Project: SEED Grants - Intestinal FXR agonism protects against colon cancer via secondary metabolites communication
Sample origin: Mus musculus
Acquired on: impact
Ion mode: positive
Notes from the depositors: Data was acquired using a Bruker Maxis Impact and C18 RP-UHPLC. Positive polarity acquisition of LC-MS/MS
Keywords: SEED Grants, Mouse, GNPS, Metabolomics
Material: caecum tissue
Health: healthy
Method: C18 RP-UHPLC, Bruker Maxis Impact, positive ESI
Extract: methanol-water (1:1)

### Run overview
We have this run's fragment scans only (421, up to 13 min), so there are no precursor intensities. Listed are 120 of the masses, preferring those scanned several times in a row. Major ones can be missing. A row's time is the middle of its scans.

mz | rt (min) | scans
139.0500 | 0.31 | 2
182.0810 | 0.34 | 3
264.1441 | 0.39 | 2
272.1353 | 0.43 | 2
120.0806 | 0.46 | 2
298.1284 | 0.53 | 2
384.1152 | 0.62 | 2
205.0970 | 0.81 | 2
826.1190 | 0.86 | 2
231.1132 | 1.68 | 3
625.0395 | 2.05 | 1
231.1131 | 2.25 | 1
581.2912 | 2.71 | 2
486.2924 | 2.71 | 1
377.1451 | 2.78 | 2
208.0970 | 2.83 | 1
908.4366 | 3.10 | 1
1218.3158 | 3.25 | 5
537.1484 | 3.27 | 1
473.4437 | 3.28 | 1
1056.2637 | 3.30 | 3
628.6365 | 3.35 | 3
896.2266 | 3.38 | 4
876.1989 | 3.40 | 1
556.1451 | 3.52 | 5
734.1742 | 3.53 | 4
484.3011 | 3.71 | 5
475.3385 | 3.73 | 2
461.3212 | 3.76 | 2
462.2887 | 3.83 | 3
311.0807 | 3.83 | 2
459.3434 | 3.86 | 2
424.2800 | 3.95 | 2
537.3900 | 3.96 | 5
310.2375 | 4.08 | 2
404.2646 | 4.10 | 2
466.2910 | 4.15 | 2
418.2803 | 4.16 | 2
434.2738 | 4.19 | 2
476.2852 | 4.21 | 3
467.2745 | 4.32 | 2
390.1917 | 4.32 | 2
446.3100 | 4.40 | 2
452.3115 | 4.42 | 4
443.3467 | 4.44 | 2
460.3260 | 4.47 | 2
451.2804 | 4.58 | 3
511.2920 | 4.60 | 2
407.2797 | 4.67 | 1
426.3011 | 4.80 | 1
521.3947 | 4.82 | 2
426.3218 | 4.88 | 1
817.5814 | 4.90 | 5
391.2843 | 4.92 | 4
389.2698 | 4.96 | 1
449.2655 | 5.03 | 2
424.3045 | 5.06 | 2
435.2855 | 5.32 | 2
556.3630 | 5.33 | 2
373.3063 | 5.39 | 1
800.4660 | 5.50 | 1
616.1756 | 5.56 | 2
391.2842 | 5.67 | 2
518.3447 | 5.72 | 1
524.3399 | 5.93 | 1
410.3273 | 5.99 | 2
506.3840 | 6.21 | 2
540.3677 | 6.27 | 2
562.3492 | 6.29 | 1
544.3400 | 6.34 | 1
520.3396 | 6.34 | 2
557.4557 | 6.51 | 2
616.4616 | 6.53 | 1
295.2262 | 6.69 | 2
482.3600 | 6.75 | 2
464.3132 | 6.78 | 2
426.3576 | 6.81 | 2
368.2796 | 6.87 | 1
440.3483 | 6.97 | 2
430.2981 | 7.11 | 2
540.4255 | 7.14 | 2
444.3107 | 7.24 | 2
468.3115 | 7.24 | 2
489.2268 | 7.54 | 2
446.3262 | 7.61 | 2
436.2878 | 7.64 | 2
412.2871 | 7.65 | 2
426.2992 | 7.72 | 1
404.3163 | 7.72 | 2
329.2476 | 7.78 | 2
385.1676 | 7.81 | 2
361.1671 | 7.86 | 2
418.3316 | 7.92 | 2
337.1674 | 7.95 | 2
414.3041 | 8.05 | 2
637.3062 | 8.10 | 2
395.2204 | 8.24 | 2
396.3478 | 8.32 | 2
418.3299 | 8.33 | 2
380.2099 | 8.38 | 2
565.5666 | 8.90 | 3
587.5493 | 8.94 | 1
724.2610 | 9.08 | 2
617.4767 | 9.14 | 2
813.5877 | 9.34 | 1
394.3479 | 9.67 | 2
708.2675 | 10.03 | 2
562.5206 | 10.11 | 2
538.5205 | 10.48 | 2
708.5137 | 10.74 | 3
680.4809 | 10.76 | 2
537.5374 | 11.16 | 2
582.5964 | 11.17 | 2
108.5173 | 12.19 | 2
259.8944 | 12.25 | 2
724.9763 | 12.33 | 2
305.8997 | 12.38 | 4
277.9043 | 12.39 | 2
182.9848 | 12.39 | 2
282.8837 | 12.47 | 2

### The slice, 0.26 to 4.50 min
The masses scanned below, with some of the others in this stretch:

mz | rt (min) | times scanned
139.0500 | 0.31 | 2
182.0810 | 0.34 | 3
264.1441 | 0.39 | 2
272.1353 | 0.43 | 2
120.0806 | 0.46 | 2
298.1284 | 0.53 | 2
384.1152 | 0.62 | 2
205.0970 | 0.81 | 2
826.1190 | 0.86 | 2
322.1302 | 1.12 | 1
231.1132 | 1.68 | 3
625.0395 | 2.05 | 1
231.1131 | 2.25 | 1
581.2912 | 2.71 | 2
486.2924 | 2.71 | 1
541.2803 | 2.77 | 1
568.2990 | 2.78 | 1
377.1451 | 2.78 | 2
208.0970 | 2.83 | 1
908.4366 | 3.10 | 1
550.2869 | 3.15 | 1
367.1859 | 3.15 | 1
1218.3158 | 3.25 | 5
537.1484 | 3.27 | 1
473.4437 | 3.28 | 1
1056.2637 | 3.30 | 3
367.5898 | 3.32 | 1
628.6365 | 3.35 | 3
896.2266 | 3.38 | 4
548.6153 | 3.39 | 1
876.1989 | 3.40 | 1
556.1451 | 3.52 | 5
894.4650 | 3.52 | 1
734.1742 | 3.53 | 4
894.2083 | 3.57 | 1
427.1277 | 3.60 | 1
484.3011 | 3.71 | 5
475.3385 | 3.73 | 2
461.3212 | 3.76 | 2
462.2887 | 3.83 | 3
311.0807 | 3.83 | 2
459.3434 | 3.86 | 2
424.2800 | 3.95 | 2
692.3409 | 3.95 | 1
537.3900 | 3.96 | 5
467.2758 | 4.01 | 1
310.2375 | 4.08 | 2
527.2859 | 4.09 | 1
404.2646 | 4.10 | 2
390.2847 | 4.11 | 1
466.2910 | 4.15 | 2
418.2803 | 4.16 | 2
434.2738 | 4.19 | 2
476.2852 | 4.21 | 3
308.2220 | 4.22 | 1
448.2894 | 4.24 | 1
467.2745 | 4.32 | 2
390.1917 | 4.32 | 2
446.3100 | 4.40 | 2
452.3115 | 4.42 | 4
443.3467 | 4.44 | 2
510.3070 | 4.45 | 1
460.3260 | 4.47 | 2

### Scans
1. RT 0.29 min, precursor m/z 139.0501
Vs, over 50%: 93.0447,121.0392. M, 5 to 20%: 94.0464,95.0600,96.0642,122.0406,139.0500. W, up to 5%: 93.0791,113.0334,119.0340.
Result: Ion C6H7N2O2+, likely [M+H]+ of C6H6N2O2; structure open. Confidence 0.96.
Fragment ions: 93.0447 C5H5N2+ (loss of CH2O2); 95.0600 C5H7N2+ (loss of CO2); 121.0392 C6H5N2O+ (loss of H2O); 139.0500 precursor
Candidates for C6H6N2O2 [M+H]+, with the chance of each: Urocanic acid, O=C(O)C=Cc1cnc[nH]1: 47%; 3-methanimidoyl-1H-pyrrole-2-carboxylic acid, N=Cc1cc[nH]c1C(=O)O: 4%; 1H-1,4-diazepine-7-carboxylic acid, O=C(O)C1=CC=NC=CN1: 4%; none of these: 45%

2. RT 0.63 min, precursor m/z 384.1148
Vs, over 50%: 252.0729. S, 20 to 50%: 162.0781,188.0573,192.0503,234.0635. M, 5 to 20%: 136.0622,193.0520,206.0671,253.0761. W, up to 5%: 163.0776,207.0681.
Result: S-N6-succinyladenosine, C14H17N5O8, [M+H]+, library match (level 2). SMILES O=C(O)CC(Nc1ncnc2c1ncn2C1OC(CO)C(O)C1O)C(=O)O. Belongs to Nucleosides, nucleotides, and analogues / Purine nucleosides.
Fragment ions: 136.0622 C5H6N5+ protonated adenine; 162.0781 C7H8N5+; 188.0573 C8H6N5O+ (loss of C6H12O7); 192.0503 C6H10NO6+ (loss of C8H8N4O2); 206.0671 C8H8N5O2+ (loss of C6H10O6); 234.0635 C11H10N2O4+•; 252.0729 C9H10N5O4+ from *n1cnc2c(NC(CC(=O)O)C(=O)O)ncnc21

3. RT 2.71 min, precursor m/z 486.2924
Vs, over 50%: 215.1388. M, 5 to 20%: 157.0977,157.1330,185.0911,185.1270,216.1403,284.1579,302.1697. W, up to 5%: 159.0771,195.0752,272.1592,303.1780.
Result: Ion C22H40N5O7+, likely [M+H]+ of C22H39N5O7; structure open. Confidence 0.97. Class: Polypeptides.
Fragment ions: 157.0977 C7H13N2O2+; 157.1330 C8H17N2O+; 185.0911 C8H13N2O3+; 215.1388 C10H19N2O3+; 302.1697 C13H24N3O5+ (loss of C9H16N2O2)
Candidates for C22H39N5O7 [M+H]+, with the chance of each: CC(C)CC(N)C(=O)NC(C)C(=O)NC(CO)C(=O)N1CCCC1C(=O)NC(C(=O)O)C(C)C (in silico): 9%; CC(C)CC(NC(=O)C(C)N)C(=O)NC(CO)C(=O)N1CCCC1C(=O)NC(C(=O)O)C(C)C (in silico): 3%; none of these: 88%

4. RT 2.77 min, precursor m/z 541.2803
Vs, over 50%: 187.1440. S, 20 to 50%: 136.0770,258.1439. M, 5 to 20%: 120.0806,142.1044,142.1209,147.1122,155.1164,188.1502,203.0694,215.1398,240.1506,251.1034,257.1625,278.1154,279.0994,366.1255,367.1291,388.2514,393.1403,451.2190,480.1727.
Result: Fragments with one fitting formula: 147.1122 C6H15N2O2+, 120.0806 C8H10N+.

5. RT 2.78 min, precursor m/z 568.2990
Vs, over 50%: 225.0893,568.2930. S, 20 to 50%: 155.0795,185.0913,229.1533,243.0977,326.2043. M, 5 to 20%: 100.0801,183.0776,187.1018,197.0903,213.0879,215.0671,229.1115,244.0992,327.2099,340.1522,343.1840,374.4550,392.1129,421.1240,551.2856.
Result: Unknown.

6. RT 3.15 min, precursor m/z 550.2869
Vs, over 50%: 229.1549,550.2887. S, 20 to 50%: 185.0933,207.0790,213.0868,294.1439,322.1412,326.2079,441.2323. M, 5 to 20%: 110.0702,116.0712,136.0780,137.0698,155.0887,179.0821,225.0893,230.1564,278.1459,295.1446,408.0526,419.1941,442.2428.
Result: Ion C26H40N5O8+, likely [M+H]+ of C26H39N5O8; structure open. Confidence 0.88.
Fragment ions: 110.0702 C5H8N3+; 116.0712 C5H10NO2+; 179.0821 C9H11N2O2+; 207.0790 C13H9N3+•; 213.0868 C9H13N2O4+; 225.0893 C13H11N3O+•; 229.1549 C11H21N2O3+; 278.1459 C9H20N5O5+; 294.1439 C14H20N3O4+; 322.1412 C17H22O6+•; 326.2079 C16H28N3O4+; 441.2323 C20H33N4O7+ (loss of C6H7NO); 550.2887 precursor

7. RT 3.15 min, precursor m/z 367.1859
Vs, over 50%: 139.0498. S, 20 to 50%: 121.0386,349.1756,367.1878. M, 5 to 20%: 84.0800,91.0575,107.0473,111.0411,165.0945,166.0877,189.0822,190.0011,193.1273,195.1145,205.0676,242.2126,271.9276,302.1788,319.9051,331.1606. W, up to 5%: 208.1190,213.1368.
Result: Mass differences fit H2O to 349.1756. Fragments with one fitting formula: 139.0498 C6H7N2O2+.

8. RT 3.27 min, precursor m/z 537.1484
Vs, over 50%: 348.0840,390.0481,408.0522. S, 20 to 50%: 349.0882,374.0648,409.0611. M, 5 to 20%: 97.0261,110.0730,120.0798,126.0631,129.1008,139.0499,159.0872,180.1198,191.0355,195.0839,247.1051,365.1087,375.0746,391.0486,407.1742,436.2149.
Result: Fragments with one fitting formula: 139.0499 C6H7N2O2+.

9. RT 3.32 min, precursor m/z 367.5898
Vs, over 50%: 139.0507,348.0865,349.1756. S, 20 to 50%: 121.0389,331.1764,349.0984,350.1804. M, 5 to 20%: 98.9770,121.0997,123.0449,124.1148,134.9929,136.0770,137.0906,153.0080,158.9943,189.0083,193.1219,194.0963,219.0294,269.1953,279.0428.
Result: Not annotated.

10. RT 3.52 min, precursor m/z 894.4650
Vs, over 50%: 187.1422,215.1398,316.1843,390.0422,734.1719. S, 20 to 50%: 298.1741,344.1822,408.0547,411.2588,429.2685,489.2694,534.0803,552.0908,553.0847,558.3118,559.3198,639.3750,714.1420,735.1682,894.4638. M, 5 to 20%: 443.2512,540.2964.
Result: Tentative composition C44H62N9O11+. The selected precursor is its M+2 isotope peak. Confidence 0.65.

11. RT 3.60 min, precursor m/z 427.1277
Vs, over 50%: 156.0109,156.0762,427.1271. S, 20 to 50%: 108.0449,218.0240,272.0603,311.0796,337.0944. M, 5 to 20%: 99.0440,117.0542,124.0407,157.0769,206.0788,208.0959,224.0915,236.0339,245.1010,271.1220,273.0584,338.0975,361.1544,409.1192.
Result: Ion C17H23N4O7S+, likely [M+H]+ of C17H22N4O7S; structure open. Confidence 0.95. Class: Benzene and substituted derivatives.
Fragment ions: 99.0440 C5H7O2+; 108.0449 C6H6NO+; 117.0542 C5H9O3+; 156.0109 C6H6NO2S+; 156.0762 C6H10N3O2+; 208.0959 C11H14NO3+; 224.0915 C11H14NO4+; 245.1010 C11H17O6+ (loss of C6H6N4OS); 271.1220 C11H19N4O2S+ (loss of C6H4O5); 272.0603 C14H12N2O2S+•; 273.0584 C15H13O3S+ (loss of C2H10N4O4); 311.0796 C12H15N4O4S+ (loss of C5H8O3); 337.0944 C11H19N3O7S+•; 427.1271 precursor

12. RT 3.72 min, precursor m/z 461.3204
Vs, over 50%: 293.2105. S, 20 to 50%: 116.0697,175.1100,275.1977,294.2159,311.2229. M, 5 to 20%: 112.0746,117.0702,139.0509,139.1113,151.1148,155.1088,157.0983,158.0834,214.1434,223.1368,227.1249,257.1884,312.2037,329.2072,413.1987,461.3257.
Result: Fragments with one fitting formula: 139.1113 C9H15O+.

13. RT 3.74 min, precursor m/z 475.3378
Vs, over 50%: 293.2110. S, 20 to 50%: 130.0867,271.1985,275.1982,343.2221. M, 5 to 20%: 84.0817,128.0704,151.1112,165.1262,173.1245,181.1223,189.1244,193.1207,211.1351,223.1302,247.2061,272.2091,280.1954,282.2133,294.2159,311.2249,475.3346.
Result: Fragments with one fitting formula: 151.1112 C10H15O+, 128.0704 C6H10NO2+.

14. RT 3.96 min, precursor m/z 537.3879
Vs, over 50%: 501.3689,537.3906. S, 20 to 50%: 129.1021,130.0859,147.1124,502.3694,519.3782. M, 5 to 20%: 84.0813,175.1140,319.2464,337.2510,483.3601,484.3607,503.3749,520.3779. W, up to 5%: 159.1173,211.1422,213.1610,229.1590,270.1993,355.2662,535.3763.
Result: Ion C30H53N2O6+, likely [M+H]+ of C30H52N2O6; structure open. Confidence 0.97.
Fragment ions: 84.0813 C5H10N+; 129.1021 C6H13N2O+; 130.0859 C6H12NO2+; 147.1124 C6H15N2O2+; 159.1173 C12H15+; 319.2464 C17H35O5+; 501.3689 C30H49N2O4+ (loss of 2 H2O); 519.3782 C30H51N2O5+ (loss of H2O); 537.3906 precursor

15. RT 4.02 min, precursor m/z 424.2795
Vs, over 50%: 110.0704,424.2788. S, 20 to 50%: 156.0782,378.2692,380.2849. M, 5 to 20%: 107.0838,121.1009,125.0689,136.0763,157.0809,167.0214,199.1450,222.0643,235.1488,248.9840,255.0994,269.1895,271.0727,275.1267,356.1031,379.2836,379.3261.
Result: Tentative composition C22H38N3O5+. This scan alone may not settle the call.

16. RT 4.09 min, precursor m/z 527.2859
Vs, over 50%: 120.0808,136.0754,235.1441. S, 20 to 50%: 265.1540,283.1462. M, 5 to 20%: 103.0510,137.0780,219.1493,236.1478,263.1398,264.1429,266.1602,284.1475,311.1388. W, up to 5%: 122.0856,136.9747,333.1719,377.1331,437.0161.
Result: Ion C28H39N4O6+, likely [M+H]+ of C28H38N4O6; structure open. Confidence 0.97. Class: Polypeptides.
Fragment ions: 103.0510 C3H7N2O2+; 120.0808 C8H10N+; 136.0754 C8H10NO+; 219.1493 C13H19N2O+; 235.1441 C13H19N2O2+; 265.1540 C14H21N2O3+; 311.1388 C18H19N2O3+
Candidates for C28H38N4O6 [M+H]+, with the chance of each: CC(C)C(N)C(=O)NC(Cc1ccc(O)cc1)C(=O)NC(Cc1ccccc1)C(=O)NC(C(=O)O)C(C)C (in silico): 19%; none of these: 81%

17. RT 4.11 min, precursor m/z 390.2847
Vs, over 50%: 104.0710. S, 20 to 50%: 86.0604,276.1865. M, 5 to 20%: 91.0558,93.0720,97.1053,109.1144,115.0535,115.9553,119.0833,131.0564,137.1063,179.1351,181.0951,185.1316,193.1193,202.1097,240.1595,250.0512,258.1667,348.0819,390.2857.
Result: Tentative composition C20H40NO6+. Confidence 0.60.
Fragment ions: 86.0604 C4H8NO+; 104.0710 C4H10NO2+; 115.0535 C9H7+; 185.1316 C14H17+; 390.2857 precursor

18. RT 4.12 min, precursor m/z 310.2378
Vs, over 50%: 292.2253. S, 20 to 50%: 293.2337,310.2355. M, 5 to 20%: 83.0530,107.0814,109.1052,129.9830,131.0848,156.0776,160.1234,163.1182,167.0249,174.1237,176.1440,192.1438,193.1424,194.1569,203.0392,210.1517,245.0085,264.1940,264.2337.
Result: Ion C18H32NO3+, likely [M+H]+ of C18H31NO3; structure open.

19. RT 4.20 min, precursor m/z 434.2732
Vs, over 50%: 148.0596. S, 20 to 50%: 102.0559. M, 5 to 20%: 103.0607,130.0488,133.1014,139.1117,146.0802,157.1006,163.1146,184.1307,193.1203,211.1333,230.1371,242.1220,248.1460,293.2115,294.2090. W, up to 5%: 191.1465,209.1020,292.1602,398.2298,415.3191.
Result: Fragments with one fitting formula: 157.1006 C12H13+, 139.1117 C9H15O+, 133.1014 C10H13+.

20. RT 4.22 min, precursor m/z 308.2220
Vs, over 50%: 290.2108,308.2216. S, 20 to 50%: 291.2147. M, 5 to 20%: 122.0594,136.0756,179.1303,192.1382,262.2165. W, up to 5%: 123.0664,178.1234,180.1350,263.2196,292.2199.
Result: Ion C18H30NO3+, likely [M+H]+ of C18H29NO3; structure open. Confidence 1.00. Class: Pyridines and derivatives.
Fragment ions: 122.0594 C7H8NO+ (loss of C11H22O2); 136.0756 C8H10NO+ (loss of C10H20O2); 179.1303 C11H17NO+•; 192.1382 C12H18NO+ (loss of C6H12O2); 262.2165 C17H28NO+ (loss of CH2O2); 290.2108 C18H28NO2+ (loss of H2O); 308.2216 precursor

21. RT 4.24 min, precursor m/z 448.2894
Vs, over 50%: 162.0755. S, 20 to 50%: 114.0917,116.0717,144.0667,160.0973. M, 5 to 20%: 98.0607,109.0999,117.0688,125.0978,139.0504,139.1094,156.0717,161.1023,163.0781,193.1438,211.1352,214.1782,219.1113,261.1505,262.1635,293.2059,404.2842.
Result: Fragments with one fitting formula: 139.0504 C6H7N2O2+, 114.0917 C6H12NO+.

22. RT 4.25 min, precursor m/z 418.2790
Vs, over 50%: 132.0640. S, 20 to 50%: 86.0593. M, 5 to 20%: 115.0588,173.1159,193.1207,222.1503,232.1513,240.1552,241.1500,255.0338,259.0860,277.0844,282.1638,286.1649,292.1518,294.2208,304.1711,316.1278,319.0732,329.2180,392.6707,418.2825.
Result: Tentative composition C21H40NO7+. This scan alone may not settle the call.

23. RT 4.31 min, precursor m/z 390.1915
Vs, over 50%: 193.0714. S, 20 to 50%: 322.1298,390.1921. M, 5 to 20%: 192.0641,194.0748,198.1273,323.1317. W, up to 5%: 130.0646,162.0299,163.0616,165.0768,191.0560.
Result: [M+H]+ of Roquefortine C (C22H23N5O2); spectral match. C=CC(C)(C)C12CC3C(O)=NC(=Cc4cnc[nH]4)C(=O)N3C1Nc1ccccc12. (Organoheterocyclic compounds / Indoles and derivatives).
Fragment ions: 130.0646 C9H8N+; 162.0299 C7H4N3O2+; 163.0616 C7H7N4O+; 165.0768 C7H9N4O+; 191.0560 C8H7N4O2+ (loss of C14H17N); 192.0641 C8H8N4O2+•; 193.0714 C8H9N4O2+ (loss of C14H15N); 198.1273 C14H16N+ (loss of C8H8N4O2); 322.1298 C17H16N5O2+ from *C12CC3C(O)=NC(=Cc4cnc[nH]4)C(=O)N3C1Nc1ccccc12; 390.1921 precursor

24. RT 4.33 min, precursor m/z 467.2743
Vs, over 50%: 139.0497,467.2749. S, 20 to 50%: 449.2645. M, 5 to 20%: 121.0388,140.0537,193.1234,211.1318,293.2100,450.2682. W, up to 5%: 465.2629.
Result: Mass differences fit H2O to 449.2645. Fragments with one fitting formula: 139.0497 C6H7N2O2+.

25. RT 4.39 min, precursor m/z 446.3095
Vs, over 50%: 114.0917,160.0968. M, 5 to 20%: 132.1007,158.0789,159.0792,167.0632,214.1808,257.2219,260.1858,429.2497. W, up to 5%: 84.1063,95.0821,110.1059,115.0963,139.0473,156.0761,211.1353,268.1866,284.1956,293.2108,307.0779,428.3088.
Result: Fragments with one fitting formula: 160.0968 C7H14NO3+, 114.0917 C6H12NO+.

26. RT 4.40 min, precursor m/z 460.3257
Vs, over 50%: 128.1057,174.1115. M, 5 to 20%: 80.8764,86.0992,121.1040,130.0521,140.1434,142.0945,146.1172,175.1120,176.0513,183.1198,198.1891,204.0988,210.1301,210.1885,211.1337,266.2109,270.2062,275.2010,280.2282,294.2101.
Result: Fragments with one fitting formula: 146.1172 C7H16NO2+, 140.1434 C9H18N+.

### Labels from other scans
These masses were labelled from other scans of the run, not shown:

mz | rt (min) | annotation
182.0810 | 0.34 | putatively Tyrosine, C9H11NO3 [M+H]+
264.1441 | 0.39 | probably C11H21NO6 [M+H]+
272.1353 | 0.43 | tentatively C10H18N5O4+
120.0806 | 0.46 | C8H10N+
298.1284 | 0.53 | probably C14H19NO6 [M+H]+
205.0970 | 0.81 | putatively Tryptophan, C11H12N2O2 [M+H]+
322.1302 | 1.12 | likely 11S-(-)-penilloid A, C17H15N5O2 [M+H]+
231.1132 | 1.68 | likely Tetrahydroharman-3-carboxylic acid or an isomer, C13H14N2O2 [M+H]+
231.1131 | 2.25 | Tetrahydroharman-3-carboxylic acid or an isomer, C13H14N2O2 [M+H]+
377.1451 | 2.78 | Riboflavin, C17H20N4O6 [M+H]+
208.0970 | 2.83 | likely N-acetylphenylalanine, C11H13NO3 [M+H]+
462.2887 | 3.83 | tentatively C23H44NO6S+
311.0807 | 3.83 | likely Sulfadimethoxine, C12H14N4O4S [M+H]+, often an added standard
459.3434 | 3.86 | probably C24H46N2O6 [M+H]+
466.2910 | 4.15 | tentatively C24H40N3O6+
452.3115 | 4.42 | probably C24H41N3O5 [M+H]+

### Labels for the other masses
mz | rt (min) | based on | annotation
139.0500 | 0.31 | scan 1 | probably C6H6N2O2 [M+H]+
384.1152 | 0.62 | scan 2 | putatively S-N6-succinyladenosine, C14H17N5O8 [M+H]+
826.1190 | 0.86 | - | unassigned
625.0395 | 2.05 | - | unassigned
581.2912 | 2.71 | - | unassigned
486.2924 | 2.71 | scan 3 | probably C22H39N5O7 [M+H]+
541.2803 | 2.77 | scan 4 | unassigned
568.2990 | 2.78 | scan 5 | unassigned
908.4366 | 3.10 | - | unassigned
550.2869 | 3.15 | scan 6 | probably C26H39N5O8 [M+H]+
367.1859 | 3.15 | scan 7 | unassigned
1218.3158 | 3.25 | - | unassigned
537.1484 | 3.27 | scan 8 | unassigned
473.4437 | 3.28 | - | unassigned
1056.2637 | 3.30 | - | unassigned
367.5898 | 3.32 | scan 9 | unassigned
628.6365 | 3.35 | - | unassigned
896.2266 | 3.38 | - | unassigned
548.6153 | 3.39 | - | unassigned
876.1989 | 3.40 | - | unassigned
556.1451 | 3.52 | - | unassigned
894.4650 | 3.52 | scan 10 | perhaps an isotope peak of C44H62N9O11+
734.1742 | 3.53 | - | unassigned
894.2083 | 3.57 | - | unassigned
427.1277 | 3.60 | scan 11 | probably C17H22N4O7S [M+H]+
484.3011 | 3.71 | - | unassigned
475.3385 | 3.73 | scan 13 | unassigned
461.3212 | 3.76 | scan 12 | unassigned
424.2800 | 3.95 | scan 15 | tentatively C22H38N3O5+
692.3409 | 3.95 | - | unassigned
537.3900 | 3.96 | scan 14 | probably C30H52N2O6 [M+H]+
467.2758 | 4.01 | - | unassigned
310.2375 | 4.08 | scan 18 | probably C18H31NO3 [M+H]+
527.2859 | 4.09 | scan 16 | probably C28H38N4O6 [M+H]+
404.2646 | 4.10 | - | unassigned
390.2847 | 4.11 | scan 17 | tentatively C20H40NO6+
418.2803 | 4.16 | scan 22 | tentatively C21H40NO7+
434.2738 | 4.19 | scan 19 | unassigned
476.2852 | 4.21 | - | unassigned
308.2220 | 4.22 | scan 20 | probably C18H29NO3 [M+H]+
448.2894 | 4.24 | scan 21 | unassigned
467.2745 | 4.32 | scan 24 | unassigned
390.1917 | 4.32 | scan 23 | putatively Roquefortine C, C22H23N5O2 [M+H]+
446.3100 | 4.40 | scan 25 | unassigned
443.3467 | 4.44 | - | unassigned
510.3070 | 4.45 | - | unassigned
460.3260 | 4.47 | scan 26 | unassigned